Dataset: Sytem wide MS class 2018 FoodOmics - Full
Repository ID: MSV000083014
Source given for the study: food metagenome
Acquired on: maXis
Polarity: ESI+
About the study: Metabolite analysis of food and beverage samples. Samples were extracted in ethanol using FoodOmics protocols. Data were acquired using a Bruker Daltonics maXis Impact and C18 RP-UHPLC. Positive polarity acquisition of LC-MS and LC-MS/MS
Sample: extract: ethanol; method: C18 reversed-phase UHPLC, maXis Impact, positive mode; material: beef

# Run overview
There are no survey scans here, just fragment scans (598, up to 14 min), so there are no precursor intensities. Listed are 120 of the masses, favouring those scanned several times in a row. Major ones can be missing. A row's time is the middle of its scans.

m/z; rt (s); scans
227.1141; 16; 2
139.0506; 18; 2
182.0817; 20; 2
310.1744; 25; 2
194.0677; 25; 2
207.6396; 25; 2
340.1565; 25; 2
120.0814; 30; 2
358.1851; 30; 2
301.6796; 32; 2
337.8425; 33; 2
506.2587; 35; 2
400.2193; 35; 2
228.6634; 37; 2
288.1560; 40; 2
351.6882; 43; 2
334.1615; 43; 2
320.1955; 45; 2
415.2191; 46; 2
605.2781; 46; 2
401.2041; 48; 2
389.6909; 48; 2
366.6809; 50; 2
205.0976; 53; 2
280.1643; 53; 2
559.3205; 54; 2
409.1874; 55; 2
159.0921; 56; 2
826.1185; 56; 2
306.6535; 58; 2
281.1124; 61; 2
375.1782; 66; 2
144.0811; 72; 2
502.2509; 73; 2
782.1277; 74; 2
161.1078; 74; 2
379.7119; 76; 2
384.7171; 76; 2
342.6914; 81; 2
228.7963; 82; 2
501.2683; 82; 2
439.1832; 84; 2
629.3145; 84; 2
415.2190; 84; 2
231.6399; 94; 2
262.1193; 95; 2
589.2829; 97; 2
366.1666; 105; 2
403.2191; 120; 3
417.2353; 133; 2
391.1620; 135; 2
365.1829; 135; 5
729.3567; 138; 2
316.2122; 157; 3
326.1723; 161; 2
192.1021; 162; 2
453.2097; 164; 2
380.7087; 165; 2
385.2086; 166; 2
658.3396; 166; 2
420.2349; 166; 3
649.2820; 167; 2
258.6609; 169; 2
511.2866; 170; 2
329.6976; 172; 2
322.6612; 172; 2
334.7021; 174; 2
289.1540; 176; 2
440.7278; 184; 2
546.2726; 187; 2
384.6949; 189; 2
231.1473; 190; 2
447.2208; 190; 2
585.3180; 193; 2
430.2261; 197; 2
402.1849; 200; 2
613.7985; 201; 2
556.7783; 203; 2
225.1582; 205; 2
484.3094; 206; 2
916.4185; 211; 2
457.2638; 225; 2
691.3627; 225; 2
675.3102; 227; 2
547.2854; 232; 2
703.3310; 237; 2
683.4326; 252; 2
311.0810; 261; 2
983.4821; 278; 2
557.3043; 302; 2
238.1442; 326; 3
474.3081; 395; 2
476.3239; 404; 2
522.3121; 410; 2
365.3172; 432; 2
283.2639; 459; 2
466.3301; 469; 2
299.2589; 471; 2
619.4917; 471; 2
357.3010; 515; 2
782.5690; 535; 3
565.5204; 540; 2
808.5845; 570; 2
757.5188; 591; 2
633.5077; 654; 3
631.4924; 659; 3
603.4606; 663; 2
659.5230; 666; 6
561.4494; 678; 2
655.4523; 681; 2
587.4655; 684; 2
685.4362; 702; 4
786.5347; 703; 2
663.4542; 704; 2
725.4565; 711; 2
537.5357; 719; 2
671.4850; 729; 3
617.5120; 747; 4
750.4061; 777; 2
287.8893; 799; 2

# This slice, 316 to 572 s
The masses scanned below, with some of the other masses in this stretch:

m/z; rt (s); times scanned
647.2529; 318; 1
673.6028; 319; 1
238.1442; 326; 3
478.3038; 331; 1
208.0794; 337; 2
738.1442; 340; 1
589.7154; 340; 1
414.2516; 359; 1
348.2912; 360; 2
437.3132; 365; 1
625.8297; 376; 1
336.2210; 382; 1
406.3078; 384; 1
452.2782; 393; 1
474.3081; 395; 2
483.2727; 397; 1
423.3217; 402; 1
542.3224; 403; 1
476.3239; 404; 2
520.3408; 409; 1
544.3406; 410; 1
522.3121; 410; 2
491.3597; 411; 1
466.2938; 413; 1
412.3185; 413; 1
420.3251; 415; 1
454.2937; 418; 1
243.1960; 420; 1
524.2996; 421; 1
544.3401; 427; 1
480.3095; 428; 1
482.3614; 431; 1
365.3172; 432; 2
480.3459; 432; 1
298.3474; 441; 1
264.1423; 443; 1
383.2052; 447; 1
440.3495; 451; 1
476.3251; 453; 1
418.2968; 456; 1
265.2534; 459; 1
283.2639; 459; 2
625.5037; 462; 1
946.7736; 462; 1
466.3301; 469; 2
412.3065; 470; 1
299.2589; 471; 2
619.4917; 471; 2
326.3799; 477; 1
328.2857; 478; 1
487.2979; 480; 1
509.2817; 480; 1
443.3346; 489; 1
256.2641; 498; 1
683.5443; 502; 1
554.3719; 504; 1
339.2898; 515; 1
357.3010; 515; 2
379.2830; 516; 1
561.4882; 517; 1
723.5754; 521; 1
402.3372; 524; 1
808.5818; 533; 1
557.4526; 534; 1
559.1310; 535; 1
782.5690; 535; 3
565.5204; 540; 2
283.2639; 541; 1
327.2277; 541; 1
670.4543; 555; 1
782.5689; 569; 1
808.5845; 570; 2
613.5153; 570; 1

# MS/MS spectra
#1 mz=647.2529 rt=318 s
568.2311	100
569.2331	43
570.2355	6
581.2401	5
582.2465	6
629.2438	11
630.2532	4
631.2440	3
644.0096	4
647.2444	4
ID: Formula C31H36F2N4O9 ([M+H]+), rings plus double bonds: 15. No structure assigned.
Assigned peaks:
- 568.2311 C29H34N3O9+ loss of C2H3F2N
- 629.2438 C31H35F2N4O8+ loss of H2O

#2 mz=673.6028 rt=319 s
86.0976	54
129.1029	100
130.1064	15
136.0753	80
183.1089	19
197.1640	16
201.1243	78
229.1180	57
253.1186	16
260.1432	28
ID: By mass alone: 86.0976 C5H12N+.

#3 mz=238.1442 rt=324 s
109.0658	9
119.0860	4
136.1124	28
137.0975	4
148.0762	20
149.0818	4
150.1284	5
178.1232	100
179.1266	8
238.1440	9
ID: C13H20NO3+; most likely C13H19NO3 as [M+H]+. No structure assigned. Estimated probability 0.86.
Assigned peaks:
- 109.0658 C7H9O+
- 119.0860 C9H11+
- 136.1124 C9H14N+
- 137.0975 C9H13O+
- 148.0762 C9H10NO+ loss of C4H10O2
- 150.1284 C10H16N+ loss of C3H4O3
- 178.1232 C11H16NO+ loss of C2H4O2
- 238.1440 precursor

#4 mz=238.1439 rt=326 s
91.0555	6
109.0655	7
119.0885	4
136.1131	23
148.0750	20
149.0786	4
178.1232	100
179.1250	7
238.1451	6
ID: C13H20NO3+; most likely C13H19NO3 as [M+H]+. No structure assigned. Estimated probability 0.85.
Assigned peaks:
- 91.0555 C7H7+
- 109.0655 C7H9O+
- 136.1131 C9H14N+
- 178.1232 C11H16NO+ loss of C2H4O2
- 238.1451 precursor

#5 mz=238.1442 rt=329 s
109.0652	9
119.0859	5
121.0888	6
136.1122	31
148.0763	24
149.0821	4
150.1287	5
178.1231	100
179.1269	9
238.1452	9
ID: C13H20NO3+; most likely C13H19NO3 as [M+H]+. No structure assigned. Estimated probability 0.85.
Assigned peaks:
- 109.0652 C7H9O+
- 119.0859 C9H11+
- 136.1122 C9H14N+
- 148.0763 C9H10NO+ loss of C4H10O2
- 150.1287 C10H16N+ loss of C3H4O3
- 178.1231 C11H16NO+ loss of C2H4O2
- 238.1452 precursor

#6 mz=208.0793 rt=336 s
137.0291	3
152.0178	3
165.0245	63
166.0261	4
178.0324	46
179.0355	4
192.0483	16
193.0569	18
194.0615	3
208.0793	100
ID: C11H14NOS+; most likely C11H13NOS as [M+H]+. No structure assigned. Estimated probability 0.96.
Assigned peaks:
- 152.0178 C7H6NOS+ loss of C4H8
- 165.0245 C8H7NOS+•
- 178.0324 C9H8NOS+ loss of C2H6
- 192.0483 C10H10NOS+ loss of CH4
- 193.0569 C10H11NOS+•
- 208.0793 precursor

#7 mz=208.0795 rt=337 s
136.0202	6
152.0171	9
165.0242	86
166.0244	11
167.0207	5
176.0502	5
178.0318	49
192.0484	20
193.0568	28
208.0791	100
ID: Tentative composition C11H14NOS+. The call may need more than this one scan. Estimated probability 0.82.
Assigned peaks:
- 152.0171 C7H6NOS+ loss of C4H8
- 165.0242 C8H7NOS+•
- 192.0484 C10H10NOS+ loss of CH4
- 193.0568 C10H11NOS+•
- 208.0791 precursor

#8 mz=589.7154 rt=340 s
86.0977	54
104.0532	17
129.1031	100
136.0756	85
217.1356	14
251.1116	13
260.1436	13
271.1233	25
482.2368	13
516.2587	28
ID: Unknown.

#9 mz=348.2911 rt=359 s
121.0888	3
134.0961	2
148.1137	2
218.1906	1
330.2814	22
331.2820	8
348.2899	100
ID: Composition C22H38NO2+; not identified further. Estimated probability 1.00.
Assigned peaks:
- 121.0888 C8H11N+•
- 148.1137 C10H14N+
- 218.1906 C15H24N+
- 330.2814 C22H36NO+ loss of H2O
- 348.2899 precursor

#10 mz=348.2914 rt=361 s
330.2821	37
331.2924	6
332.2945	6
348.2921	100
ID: Tentative composition C22H38NO2+. Estimated probability 0.89.
Assigned peaks:
- 330.2821 C22H36NO+ loss of H2O
- 348.2921 precursor

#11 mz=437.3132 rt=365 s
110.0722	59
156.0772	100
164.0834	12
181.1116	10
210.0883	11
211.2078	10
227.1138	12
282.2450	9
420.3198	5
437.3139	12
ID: C23H41N4O4+; most likely C23H40N4O4 as [M+H]+. No structure assigned. Estimated probability 0.98.
Possible structures for C23H40N4O4 [M+H]+ (probability):
- 22% CCCCCCCCCCCCCC(=O)NCCC(=O)NC(Cc1cnc[nH]1)C(=O)O (in silico)
- 78% other
Assigned peaks:
- 110.0722 C5H8N3+
- 156.0772 C6H10N3O2+
- 164.0834 C8H10N3O+
- 210.0883 C9H12N3O3+
- 211.2078 C14H27O+
- 282.2450 C17H32NO2+
- 437.3139 precursor

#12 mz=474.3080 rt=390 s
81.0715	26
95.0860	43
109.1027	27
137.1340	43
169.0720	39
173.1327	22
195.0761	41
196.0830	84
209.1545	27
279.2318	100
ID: By mass alone: 95.0860 C7H11+.

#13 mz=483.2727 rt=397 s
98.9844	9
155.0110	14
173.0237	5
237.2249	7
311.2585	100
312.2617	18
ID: Composition C22H44O9P+; not identified further.

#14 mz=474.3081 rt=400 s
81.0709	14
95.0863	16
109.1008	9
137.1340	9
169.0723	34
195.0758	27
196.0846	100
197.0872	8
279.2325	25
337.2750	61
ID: By mass alone: 95.0863 C7H11+, 81.0709 C6H9+.

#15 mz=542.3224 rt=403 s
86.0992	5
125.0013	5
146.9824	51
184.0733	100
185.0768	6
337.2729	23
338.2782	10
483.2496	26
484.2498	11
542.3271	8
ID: Tentative composition C26H50NNaO7P+. Estimated probability 0.87. Class: Glycerophospholipids.
Assigned peaks:
- 146.9824 C2H5NaO4P+
- 337.2729 C19H38NaO3+
- 483.2496 C23H41NaO7P+ loss of C3H9N
- 542.3271 precursor

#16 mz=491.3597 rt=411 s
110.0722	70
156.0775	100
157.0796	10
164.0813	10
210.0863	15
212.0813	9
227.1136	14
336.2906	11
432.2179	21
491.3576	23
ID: Tentatively the lipid FA 18:1 amide of carnosine (C27H46N4O4, [M+H]+). Estimated probability 0.67.
Assigned peaks:
- 110.0722 C5H8N3+
- 156.0775 C6H10N3O2+
- 336.2906 C21H38NO2+
- 491.3576 precursor

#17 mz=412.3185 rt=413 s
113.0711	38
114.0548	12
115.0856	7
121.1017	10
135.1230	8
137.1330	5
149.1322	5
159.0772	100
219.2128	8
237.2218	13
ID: Tentatively the lipid FA 16:1 amide of citrulline (C22H41N3O4, [M+H]+). Estimated probability 0.67.
Assigned peaks:
- 113.0711 C5H9N2O+
- 114.0548 C5H8NO2+
- 121.1017 C9H13+
- 137.1330 C10H17+
- 159.0772 C6H11N2O3+
- 219.2128 C16H27+
- 237.2218 C16H29O+

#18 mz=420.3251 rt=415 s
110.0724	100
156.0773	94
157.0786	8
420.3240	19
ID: Tentatively the lipid FA 18:1 amide of histidine (C24H41N3O3, [M+H]+). Estimated probability 0.59.
Assigned peaks:
- 110.0724 C5H8N3+
- 156.0773 C6H10N3O2+
- 420.3240 precursor

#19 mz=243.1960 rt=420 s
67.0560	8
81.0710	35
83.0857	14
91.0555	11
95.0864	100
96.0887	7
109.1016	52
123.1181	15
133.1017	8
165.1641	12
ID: C14H27O3+; most likely C14H26O3 as [M+H]+. No structure assigned. Estimated probability 0.86.
Assigned peaks:
- 81.0710 C6H9+
- 83.0857 C6H11+
- 91.0555 C7H7+
- 95.0864 C7H11+
- 109.1016 C8H13+
- 123.1181 C9H15+
- 133.1017 C10H13+
- 165.1641 C12H21+ loss of C2H6O3

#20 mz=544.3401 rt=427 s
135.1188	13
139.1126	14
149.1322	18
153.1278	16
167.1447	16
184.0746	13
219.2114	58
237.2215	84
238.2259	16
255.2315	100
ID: Tentative composition C26H52NNaO7P+. A better scan would help confirm this.

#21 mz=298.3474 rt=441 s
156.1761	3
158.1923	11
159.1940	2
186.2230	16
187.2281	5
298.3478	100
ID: Composition C20H44N+; not identified further. Estimated probability 0.98. Class: Organonitrogen compounds. A better scan would help confirm this.
Assigned peaks:
- 156.1761 C10H22N+
- 186.2230 C12H28N+
- 298.3478 precursor

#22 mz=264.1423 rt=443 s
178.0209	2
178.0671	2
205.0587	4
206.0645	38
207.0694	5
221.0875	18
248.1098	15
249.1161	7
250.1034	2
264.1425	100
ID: C15H22NOS+; most likely C15H21NOS as [M+H]+. No structure assigned. Estimated probability 0.89.
Assigned peaks:
- 206.0645 C11H12NOS+ loss of C4H10
- 221.0875 C12H15NOS+•
- 264.1425 precursor

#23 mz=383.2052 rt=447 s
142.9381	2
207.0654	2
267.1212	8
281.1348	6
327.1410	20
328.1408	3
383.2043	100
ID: Composition C18H32NaO7+; not identified further. A better scan would help confirm this.

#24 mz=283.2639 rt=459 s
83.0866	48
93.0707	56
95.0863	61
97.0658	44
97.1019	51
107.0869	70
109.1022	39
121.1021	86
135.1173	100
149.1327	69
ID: C18H35O2+; most likely C18H34O2 as [M+H]+. No structure assigned. Estimated probability 0.87. Class: Fatty Acyls.
Assigned peaks:
- 83.0866 C6H11+
- 93.0707 C7H9+
- 95.0863 C7H11+
- 97.0658 C6H9O+
- 97.1019 C7H13+
- 107.0869 C8H11+
- 109.1022 C8H13+
- 121.1021 C9H13+
- 135.1173 C10H15+
- 149.1327 C11H17+

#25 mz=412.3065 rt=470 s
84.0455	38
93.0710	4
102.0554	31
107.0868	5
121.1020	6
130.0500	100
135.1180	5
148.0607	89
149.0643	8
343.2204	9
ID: Tentatively the lipid FA 18:1 amide of glutamic acid (C23H41NO5, [M+H]+). Estimated probability 0.52.
Assigned peaks:
- 84.0455 C4H6NO+
- 102.0554 C4H8NO2+
- 107.0868 C8H11+
- 121.1020 C9H13+
- 130.0500 C5H8NO3+
- 135.1180 C10H15+
- 148.0607 C5H10NO4+

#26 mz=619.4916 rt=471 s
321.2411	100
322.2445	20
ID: Tentative composition C36H68NaO6+. Estimated probability 0.82.
Assigned peaks:
- 321.2411 C18H34NaO3+

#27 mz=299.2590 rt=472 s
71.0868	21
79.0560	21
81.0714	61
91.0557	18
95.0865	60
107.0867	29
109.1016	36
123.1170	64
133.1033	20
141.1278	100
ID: [M+H]+ of C18H34O3; best candidate, uncertain: 10-Oxooctadecanoic acid, CCCCCCCCC(=O)CCCCCCCCC(=O)O. Estimated probability 0.65. Class: Fatty Acyls.
Possible structures for C18H34O3 [M+H]+ (probability):
- 65% 10-Oxooctadecanoic acid, CCCCCCCCC(=O)CCCCCCCCC(=O)O
- 35% other
Assigned peaks:
- 71.0868 C5H11+
- 91.0557 C7H7+
- 95.0865 C7H11+
- 107.0867 C8H11+
- 109.1016 C8H13+
- 123.1170 C9H15+
- 141.1278 C9H17O+

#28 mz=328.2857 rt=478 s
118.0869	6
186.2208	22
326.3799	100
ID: Composition C19H38NO3+; not identified further. A better scan would help confirm this. Some main peaks are unassigned, so the spectrum may be mixed.

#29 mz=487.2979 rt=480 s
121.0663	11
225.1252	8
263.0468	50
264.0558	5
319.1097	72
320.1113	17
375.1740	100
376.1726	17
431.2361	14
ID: [M+H]+ of C29H43O4P; best candidate, uncertain: CC(C)(C)c1cc2c(c(C(C)(C)C)c1)OP(=O)(O)Oc1c(cc(C(C)(C)C)cc1C(C)(C)C)C2.

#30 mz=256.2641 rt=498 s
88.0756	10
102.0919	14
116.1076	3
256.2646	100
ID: Likely Palmitamide, CCCCCCCCCCCCCCCC(N)=O or a close isomer (C16H33NO, [M+H]+). Estimated probability 0.77.
Assigned peaks:
- 88.0756 C4H10NO+
- 102.0919 C5H12NO+
- 116.1076 C6H14NO+
- 256.2646 precursor

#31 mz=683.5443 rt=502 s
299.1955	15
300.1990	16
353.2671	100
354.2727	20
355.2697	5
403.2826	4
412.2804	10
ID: Composition C38H76NaO8+; not identified further. A better scan would help confirm this. Estimated probability 0.91.
Assigned peaks:
- 353.2671 C19H38NaO4+

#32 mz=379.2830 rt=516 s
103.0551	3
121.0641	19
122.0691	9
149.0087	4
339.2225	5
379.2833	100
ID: Composition C21H40NaO4+; not identified further. This ion alone may not settle the call.

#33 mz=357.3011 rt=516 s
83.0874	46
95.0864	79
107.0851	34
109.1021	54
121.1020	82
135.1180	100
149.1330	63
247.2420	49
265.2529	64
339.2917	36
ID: [M+H]+ of MG 18:1, C21H40O4; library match, given at the level the spectrum supports. Double-bond position and branching are not determined. (monoacylglycerol).
Assigned peaks:
- 95.0864 C7H11+
- 109.1021 C8H13+
- 121.1020 C9H13+
- 135.1180 C10H15+
- 149.1330 C11H17+
- 339.2917 C21H39O3+ loss of H2O

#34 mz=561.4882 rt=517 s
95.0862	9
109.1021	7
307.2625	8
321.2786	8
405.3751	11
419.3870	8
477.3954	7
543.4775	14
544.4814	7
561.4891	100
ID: Composition C36H65O4+; not identified further. A better scan would help confirm this.

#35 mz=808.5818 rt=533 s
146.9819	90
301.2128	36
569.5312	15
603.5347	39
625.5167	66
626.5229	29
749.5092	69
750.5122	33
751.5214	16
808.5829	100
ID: Composition C44H84NNaO8P+; not identified further. Estimated probability 0.95. Class: Glycerophospholipids.
Assigned peaks:
- 146.9819 C2H5NaO4P+
- 603.5347 C37H72NaO4+
- 808.5829 precursor

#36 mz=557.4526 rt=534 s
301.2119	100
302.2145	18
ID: Tentative composition C31H61N2O6+. A better scan would help confirm this.

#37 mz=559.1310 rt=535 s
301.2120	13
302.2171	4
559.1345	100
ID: Reads as siloxane background ion. A better scan would help confirm this. Estimated probability 0.93.

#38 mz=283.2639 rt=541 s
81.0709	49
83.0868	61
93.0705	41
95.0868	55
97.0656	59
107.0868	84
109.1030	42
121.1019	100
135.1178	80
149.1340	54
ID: C18H35O2+; most likely C18H34O2 as [M+H]+. No structure assigned. Estimated probability 0.86. Class: Fatty Acyls.
Assigned peaks:
- 81.0709 C6H9+
- 83.0868 C6H11+
- 93.0705 C7H9+
- 95.0868 C7H11+
- 97.0656 C6H9O+
- 107.0868 C8H11+
- 121.1019 C9H13+
- 135.1178 C10H15+
- 149.1340 C11H17+

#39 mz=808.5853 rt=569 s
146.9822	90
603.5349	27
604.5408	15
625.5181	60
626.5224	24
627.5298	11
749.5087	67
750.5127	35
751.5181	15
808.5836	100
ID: C44H84NNaO8P+; most likely C44H84NO8P as [M+Na]+. No structure assigned. Estimated probability 0.71.
Assigned peaks:
- 146.9822 C2H5NaO4P+
- 603.5349 C37H72NaO4+
- 808.5836 precursor

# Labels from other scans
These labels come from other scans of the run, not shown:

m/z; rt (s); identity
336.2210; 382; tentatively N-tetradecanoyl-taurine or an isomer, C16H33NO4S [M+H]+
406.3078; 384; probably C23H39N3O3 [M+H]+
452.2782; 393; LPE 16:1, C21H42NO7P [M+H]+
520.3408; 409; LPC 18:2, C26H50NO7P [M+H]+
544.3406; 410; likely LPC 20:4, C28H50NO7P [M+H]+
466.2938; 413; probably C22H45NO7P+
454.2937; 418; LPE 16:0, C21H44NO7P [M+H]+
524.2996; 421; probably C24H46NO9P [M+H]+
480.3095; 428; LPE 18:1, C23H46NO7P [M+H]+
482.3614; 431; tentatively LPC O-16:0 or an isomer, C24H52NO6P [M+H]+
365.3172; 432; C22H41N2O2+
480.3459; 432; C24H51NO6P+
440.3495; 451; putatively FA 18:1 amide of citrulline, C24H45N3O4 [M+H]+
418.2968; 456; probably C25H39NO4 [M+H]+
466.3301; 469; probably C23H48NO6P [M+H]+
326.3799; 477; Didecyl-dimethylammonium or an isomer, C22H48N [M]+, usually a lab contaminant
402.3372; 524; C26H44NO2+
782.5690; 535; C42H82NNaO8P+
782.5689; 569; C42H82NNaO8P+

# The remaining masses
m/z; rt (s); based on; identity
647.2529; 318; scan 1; probably C31H36F2N4O9 [M+H]+
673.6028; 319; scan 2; no label
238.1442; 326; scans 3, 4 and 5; probably C13H19NO3 [M+H]+
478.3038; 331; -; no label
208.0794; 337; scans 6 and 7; probably C11H13NOS [M+H]+
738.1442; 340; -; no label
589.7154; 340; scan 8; no label
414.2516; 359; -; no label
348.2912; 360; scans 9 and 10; C22H38NO2+
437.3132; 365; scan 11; probably C23H40N4O4 [M+H]+
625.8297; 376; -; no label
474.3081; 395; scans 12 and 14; no label
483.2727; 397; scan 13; probably C22H44O9P+
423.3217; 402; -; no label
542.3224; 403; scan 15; tentatively C26H50NNaO7P+
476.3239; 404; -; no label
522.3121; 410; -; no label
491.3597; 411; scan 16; tentatively FA 18:1 amide of carnosine, C27H46N4O4 [M+H]+
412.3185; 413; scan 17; tentatively FA 16:1 amide of citrulline, C22H41N3O4 [M+H]+
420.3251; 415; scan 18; tentatively FA 18:1 amide of histidine, C24H41N3O3 [M+H]+
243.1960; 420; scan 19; probably C14H26O3 [M+H]+
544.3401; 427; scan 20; tentatively C26H52NNaO7P+
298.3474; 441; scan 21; probably C20H44N+
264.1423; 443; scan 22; probably C15H21NOS [M+H]+
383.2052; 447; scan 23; probably C18H32NaO7+
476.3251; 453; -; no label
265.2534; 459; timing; probably [M+H-H2O]+ of the molecule that gives 283.2639 (C18H34O2)
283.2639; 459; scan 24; probably C18H34O2 [M+H]+
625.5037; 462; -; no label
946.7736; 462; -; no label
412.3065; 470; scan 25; tentatively FA 18:1 amide of glutamic acid, C23H41NO5 [M+H]+
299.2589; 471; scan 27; tentatively 10-Oxooctadecanoic acid, C18H34O3 [M+H]+
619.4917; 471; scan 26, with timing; probably [2M+Na]+ of the molecule that gives 299.2589 (tentatively 10-Oxooctadecanoic acid)
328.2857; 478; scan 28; probably C19H38NO3+ (the spectrum may be mixed)
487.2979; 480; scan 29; tentatively CC(C)(C)c1cc2c(c(C(C)(C)C)c1)OP(=O)(O)Oc1c(cc(C(C)(C)C)cc1C(C)(C)C)C2, C29H43O4P [M+H]+, usually a lab contaminant
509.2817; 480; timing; probably [M+Na]+ of the molecule that gives 487.2979 (C29H43O4P), usually a lab contaminant
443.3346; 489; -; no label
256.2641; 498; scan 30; likely Palmitamide or an isomer, C16H33NO [M+H]+, usually a lab contaminant
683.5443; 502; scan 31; probably C38H76NaO8+
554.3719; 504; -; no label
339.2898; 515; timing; probably [M+H-H2O]+ of the molecule that gives 357.3010 (putatively MG 18:1)
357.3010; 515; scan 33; putatively MG 18:1, C21H40O4 [M+H]+
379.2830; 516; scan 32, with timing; probably [M+Na]+ of the molecule that gives 357.3010 (putatively MG 18:1)
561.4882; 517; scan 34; probably C36H65O4+
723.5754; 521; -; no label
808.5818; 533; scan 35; C44H84NNaO8P+
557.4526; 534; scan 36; tentatively C31H61N2O6+
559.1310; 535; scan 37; probably a siloxane background ion
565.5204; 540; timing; probably [2M+H]+ of the molecule that gives 283.2639 (C18H34O2)
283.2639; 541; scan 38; probably C18H34O2 [M+H]+
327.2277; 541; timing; probably [M+2Na-H]+ of the molecule that gives 283.2639 (C18H34O2)
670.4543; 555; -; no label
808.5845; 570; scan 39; probably C44H84NO8P [M+Na]+
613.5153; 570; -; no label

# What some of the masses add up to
- At 459 s, 2 masses probably come from one molecule, C18H34O2: 283.2639 [M+H]+ and 265.2534 [M+H-H2O]+.
- At 471 s, 2 masses probably come from one molecule, tentatively 10-Oxooctadecanoic acid (C18H34O3): 299.2589 [M+H]+ and 619.4917 [2M+Na]+.
- At 480 s, 2 masses probably come from one molecule, tentatively CC(C)(C)c1cc2c(c(C(C)(C)C)c1)OP(=O)(O)Oc1c(cc(C(C)(C)C)cc1C(C)(C)C)C2 (C29H43O4P), usually a lab contaminant: 487.2979 [M+H]+ and 509.2817 [M+Na]+.
- At 515 s, 3 masses probably come from one molecule, putatively MG 18:1 (C21H40O4): 357.3010 [M+H]+, 379.2830 [M+Na]+ and 339.2898 [M+H-H2O]+.
- At 541 s, 3 masses probably come from one molecule, C18H34O2: 283.2639 [M+H]+, 327.2277 [M+2Na-H]+ and 565.5204 [2M+H]+.